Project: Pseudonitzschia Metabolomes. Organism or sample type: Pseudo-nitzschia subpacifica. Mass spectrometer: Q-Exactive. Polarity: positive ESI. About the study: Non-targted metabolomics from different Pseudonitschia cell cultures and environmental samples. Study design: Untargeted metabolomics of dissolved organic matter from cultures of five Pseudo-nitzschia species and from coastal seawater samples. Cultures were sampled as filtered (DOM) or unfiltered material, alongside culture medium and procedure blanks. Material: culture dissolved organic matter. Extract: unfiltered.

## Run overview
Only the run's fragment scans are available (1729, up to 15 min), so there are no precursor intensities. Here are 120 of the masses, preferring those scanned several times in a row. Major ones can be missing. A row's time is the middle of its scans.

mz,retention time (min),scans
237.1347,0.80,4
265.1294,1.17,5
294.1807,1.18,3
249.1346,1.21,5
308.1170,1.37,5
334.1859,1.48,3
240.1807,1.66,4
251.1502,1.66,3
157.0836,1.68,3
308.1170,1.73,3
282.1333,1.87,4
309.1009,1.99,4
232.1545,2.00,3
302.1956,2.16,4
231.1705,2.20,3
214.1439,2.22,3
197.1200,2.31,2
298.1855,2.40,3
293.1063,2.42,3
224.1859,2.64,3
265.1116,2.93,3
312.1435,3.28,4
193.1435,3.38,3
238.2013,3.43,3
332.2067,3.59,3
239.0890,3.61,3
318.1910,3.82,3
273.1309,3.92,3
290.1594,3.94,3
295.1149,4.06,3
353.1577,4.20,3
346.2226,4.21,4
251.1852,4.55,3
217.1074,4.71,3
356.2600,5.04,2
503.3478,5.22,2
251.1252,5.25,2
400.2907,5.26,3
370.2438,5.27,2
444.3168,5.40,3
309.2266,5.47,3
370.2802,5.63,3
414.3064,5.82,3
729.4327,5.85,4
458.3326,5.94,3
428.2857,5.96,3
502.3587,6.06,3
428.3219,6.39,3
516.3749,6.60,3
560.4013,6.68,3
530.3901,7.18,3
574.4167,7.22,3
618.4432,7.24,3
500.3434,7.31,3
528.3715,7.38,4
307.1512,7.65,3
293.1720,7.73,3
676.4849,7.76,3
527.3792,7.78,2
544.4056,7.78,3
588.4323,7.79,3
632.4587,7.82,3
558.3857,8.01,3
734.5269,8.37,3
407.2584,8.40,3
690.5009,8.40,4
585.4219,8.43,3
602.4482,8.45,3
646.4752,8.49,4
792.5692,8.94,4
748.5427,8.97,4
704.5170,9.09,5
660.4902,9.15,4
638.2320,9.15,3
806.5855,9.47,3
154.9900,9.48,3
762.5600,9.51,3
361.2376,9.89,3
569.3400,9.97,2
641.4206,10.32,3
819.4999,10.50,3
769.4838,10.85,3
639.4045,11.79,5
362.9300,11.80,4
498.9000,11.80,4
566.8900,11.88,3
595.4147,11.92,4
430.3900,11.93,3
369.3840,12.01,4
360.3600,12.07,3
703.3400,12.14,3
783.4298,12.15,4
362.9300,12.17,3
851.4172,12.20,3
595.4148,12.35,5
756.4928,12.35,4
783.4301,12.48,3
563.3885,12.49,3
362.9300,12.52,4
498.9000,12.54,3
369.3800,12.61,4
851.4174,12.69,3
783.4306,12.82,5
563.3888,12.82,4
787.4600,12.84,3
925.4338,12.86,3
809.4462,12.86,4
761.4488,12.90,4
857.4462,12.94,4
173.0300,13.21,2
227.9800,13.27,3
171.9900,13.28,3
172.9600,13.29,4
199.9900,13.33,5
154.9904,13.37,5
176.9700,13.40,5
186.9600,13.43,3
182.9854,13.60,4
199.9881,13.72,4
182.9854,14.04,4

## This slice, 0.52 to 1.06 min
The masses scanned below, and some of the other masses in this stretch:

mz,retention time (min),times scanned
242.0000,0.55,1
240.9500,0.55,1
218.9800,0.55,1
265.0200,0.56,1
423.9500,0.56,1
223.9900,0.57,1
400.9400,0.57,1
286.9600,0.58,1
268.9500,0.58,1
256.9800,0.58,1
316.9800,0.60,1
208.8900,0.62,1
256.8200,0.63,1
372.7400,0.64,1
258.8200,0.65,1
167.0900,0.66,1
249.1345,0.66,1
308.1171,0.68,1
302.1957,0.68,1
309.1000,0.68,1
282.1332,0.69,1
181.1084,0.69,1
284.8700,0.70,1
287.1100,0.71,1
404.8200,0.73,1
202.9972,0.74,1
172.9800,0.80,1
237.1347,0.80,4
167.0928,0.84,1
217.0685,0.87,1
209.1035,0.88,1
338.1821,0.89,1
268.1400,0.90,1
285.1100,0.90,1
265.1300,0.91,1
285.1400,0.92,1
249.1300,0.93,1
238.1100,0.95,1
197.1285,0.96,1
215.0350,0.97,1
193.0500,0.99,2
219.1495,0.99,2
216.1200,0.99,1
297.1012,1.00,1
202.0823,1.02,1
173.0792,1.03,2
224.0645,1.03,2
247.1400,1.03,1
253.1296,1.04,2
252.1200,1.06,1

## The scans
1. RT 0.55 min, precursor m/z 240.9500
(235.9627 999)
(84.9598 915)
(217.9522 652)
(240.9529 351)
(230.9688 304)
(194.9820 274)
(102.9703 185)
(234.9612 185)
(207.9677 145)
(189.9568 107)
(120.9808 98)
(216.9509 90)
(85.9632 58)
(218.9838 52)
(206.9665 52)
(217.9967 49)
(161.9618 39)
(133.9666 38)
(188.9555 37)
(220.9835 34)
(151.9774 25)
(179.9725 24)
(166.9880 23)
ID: Likely inorganic or metal-containing ion.

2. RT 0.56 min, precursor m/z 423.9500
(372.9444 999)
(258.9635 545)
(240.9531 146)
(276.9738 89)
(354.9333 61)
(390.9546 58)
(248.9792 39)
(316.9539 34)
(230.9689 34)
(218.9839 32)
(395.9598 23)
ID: Likely inorganic or metal-containing ion.

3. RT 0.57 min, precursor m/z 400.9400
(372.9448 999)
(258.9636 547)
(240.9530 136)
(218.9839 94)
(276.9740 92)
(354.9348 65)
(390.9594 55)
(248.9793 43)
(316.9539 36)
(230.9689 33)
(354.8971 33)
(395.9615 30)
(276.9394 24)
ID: Likely inorganic or metal-containing ion.

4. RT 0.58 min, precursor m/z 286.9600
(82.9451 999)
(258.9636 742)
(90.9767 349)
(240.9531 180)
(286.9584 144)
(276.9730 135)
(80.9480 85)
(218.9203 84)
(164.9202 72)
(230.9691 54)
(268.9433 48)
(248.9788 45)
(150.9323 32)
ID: Likely inorganic or metal-containing ion.

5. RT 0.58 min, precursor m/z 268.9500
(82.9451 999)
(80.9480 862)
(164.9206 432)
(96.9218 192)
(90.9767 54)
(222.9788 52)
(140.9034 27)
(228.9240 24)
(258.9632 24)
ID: Likely inorganic or metal-containing ion.

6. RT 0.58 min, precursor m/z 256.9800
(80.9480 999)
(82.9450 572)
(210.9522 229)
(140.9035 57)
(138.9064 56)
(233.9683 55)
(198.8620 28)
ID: Likely inorganic or metal-containing ion.

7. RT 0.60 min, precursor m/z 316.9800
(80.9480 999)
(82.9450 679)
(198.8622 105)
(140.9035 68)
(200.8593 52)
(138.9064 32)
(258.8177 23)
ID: Likely inorganic or metal-containing ion.

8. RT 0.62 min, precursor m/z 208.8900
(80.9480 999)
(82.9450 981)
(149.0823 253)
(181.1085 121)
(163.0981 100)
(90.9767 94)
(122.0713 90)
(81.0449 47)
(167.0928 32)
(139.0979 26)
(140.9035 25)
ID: Likely inorganic or metal-containing ion.

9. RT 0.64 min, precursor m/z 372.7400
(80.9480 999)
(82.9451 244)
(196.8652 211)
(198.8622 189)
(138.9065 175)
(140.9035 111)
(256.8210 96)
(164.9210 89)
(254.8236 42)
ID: Likely inorganic or metal-containing ion.

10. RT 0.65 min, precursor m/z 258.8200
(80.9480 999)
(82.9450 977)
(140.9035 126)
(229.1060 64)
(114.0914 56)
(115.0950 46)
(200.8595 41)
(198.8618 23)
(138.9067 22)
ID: Tentative composition C4HCl6+.

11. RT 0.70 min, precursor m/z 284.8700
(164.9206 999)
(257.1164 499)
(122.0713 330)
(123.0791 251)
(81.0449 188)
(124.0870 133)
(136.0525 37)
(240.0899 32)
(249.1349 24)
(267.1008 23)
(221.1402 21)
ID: Small ions: 81.0449 C4H5N2+. Formula: undetermined. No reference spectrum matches.

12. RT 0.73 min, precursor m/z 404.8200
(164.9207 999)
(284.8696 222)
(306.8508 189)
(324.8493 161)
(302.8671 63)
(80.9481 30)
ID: Likely inorganic or metal-containing ion.

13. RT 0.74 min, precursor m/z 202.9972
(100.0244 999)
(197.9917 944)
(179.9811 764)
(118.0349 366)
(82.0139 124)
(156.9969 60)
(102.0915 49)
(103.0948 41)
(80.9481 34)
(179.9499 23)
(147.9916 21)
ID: Probably not a sample metabolite as such: magnesium adduct ion, MgC4H7N2O4S+.

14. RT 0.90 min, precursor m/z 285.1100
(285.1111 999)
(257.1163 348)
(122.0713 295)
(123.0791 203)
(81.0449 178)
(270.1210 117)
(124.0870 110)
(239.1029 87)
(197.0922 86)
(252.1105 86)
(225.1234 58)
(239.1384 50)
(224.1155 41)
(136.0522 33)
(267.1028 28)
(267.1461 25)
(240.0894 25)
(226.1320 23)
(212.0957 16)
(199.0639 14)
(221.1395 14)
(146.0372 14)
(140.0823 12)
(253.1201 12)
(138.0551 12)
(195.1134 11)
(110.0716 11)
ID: Losses from the precursor: CO to 257.1163. Small ions: 124.0870 C6H10N3+, 122.0713 C6H8N3+, 81.0449 C4H5N2+. Formula: undetermined. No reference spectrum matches.

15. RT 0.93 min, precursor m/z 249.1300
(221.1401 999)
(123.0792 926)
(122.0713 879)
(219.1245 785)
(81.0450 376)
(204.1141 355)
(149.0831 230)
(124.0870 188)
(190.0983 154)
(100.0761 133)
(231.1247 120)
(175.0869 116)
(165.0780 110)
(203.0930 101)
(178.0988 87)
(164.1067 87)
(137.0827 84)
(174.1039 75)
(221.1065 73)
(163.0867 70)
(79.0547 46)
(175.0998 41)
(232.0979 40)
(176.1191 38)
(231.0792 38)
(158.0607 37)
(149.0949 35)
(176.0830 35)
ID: Formula: undetermined. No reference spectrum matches.

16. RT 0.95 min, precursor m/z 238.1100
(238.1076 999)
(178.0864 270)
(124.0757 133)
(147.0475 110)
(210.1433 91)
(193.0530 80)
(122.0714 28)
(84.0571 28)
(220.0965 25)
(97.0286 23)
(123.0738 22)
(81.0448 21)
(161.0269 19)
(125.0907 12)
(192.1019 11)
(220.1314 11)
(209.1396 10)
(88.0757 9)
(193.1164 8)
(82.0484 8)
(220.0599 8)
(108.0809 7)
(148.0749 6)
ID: Ion C12H16NO4+, likely [M+H]+ of C12H15NO4; structure open.
Annotated peaks: 238.1076 = C12H16NO4+ precursor | 220.0965 = C12H14NO3+ (H2O lost) | 192.1019 = C11H14NO2+ (CH2O2 lost) | 178.0864 = C10H12NO2+ (C2H4O2 lost) | 124.0757 = C7H10NO+ | 97.0286 = C5H5O2+

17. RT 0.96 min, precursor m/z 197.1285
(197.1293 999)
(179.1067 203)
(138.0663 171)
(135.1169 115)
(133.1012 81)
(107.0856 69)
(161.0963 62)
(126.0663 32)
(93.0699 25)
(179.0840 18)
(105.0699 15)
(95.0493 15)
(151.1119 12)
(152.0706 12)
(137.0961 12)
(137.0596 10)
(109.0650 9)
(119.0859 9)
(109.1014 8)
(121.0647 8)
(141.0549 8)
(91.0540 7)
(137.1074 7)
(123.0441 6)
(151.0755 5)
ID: Tentative composition C10H17N2O2+. This ion alone may not settle the call.

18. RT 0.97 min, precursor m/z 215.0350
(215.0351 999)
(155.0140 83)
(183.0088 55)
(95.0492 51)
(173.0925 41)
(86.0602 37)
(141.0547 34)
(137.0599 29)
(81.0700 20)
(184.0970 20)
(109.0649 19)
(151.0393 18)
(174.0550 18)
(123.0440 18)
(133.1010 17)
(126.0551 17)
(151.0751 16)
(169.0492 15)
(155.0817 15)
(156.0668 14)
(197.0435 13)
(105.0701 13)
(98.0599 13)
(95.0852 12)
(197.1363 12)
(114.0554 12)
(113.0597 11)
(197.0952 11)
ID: Ion C7H12NaO4S+, likely [M+Na]+ of C7H12O4S; structure open.

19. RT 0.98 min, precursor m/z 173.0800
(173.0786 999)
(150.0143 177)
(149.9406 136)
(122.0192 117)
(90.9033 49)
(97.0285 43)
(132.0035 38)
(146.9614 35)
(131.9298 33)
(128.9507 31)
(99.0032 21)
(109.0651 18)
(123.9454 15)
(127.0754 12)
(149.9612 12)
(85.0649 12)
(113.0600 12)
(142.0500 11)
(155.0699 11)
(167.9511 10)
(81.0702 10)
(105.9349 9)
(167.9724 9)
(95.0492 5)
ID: Losses from the precursor: CH2O2 + H2O to 109.0651. Small ions: 142.0500 C6H8NO3+, 127.0754 C7H11O2+, 113.0600 C6H9O2+, 109.0651 C7H9O+, 97.0285 C5H5O2+, 85.0649 C5H9O+, 81.0702 C6H9+. Formula: undetermined. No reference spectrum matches.

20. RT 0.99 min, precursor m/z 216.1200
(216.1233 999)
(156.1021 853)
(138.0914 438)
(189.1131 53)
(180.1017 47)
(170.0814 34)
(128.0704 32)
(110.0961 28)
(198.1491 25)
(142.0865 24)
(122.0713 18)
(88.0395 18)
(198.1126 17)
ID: Formula: undetermined. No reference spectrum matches.

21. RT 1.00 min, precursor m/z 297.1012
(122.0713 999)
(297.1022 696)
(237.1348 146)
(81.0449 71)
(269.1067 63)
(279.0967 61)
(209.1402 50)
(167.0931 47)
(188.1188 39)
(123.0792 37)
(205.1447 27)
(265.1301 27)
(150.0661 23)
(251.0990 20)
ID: Tentative composition C12H17N4O3S+. A better scan would help confirm this.
Annotated peaks: 297.1022 = C12H17N4O3S+ precursor | 269.1067 = C11H17N4O2S+ (CO lost) | 237.1348 = C11H17N4O2+ (COS lost) | 209.1402 = C10H17N4O+ (C2O2S lost) | 167.0931 = C7H11N4O+ | 122.0713 = C6H8N3+ | 81.0449 = C4H5N2+

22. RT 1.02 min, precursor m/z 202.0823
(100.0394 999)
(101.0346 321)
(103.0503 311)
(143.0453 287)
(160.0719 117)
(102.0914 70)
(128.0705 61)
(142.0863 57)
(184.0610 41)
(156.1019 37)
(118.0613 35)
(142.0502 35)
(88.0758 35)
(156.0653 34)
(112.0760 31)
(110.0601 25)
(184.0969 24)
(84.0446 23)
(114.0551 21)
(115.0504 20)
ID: Ion C7H12N3O4+, likely [M+H]+ of C7H11N3O4; structure open.
Annotated peaks: 160.0719 = C5H10N3O3+ (C2H2O lost) | 143.0453 = C5H7N2O3+ (C2H5NO lost) | 128.0705 = C6H10NO2+ (CH2N2O2 lost) | 103.0503 = C3H7N2O2+ (C4H5NO2 lost) | 102.0914 = C5H12NO+ (C2N2O3 lost) | 101.0346 = C3H5N2O2+ | 100.0394 = C4H6NO2+

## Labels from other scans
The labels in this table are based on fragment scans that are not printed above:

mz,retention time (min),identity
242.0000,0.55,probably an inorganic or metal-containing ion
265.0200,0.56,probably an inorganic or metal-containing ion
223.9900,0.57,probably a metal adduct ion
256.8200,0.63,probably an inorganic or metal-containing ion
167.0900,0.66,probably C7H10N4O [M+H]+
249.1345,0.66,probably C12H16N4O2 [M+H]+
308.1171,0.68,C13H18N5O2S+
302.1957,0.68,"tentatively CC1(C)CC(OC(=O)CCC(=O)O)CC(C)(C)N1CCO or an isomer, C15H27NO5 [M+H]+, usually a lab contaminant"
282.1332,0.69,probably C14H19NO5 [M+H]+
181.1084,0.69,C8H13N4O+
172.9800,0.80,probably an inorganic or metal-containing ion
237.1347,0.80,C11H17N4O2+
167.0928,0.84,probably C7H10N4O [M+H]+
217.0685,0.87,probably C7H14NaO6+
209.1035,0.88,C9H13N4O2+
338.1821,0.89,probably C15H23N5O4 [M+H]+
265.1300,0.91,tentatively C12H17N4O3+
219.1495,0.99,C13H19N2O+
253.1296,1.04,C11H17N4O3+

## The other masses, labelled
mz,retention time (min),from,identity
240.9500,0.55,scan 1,probably an inorganic or metal-containing ion
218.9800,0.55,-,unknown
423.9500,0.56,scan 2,probably an inorganic or metal-containing ion
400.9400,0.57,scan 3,probably an inorganic or metal-containing ion
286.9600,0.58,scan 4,probably an inorganic or metal-containing ion
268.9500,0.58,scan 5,probably an inorganic or metal-containing ion
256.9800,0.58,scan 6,probably an inorganic or metal-containing ion
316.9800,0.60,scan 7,probably an inorganic or metal-containing ion
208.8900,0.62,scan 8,probably an inorganic or metal-containing ion
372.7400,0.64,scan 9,probably an inorganic or metal-containing ion
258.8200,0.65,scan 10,tentatively C4HCl6+
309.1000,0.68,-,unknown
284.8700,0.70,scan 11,unknown
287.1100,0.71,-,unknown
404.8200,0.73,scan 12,probably an inorganic or metal-containing ion
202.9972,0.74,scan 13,probably a magnesium adduct ion
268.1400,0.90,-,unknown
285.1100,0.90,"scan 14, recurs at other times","unknown (perhaps background, or a peak's tail)"
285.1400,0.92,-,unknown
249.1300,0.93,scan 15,unknown
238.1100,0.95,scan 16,probably C12H15NO4 [M+H]+
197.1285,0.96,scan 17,tentatively C10H17N2O2+
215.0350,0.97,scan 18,probably C7H12O4S [M+Na]+
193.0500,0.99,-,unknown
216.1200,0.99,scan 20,unknown
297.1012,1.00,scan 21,tentatively C12H17N4O3S+
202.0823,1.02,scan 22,probably C7H11N3O4 [M+H]+
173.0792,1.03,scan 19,unknown
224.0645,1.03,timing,probably [M+Na]+ of the molecule that gives 202.0823 (C7H11N3O4)
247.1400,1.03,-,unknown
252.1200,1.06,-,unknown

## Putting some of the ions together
- At 1.02 min, 2 masses probably come from one molecule, C7H11N3O4: 202.0823 [M+H]+ and 224.0645 [M+Na]+.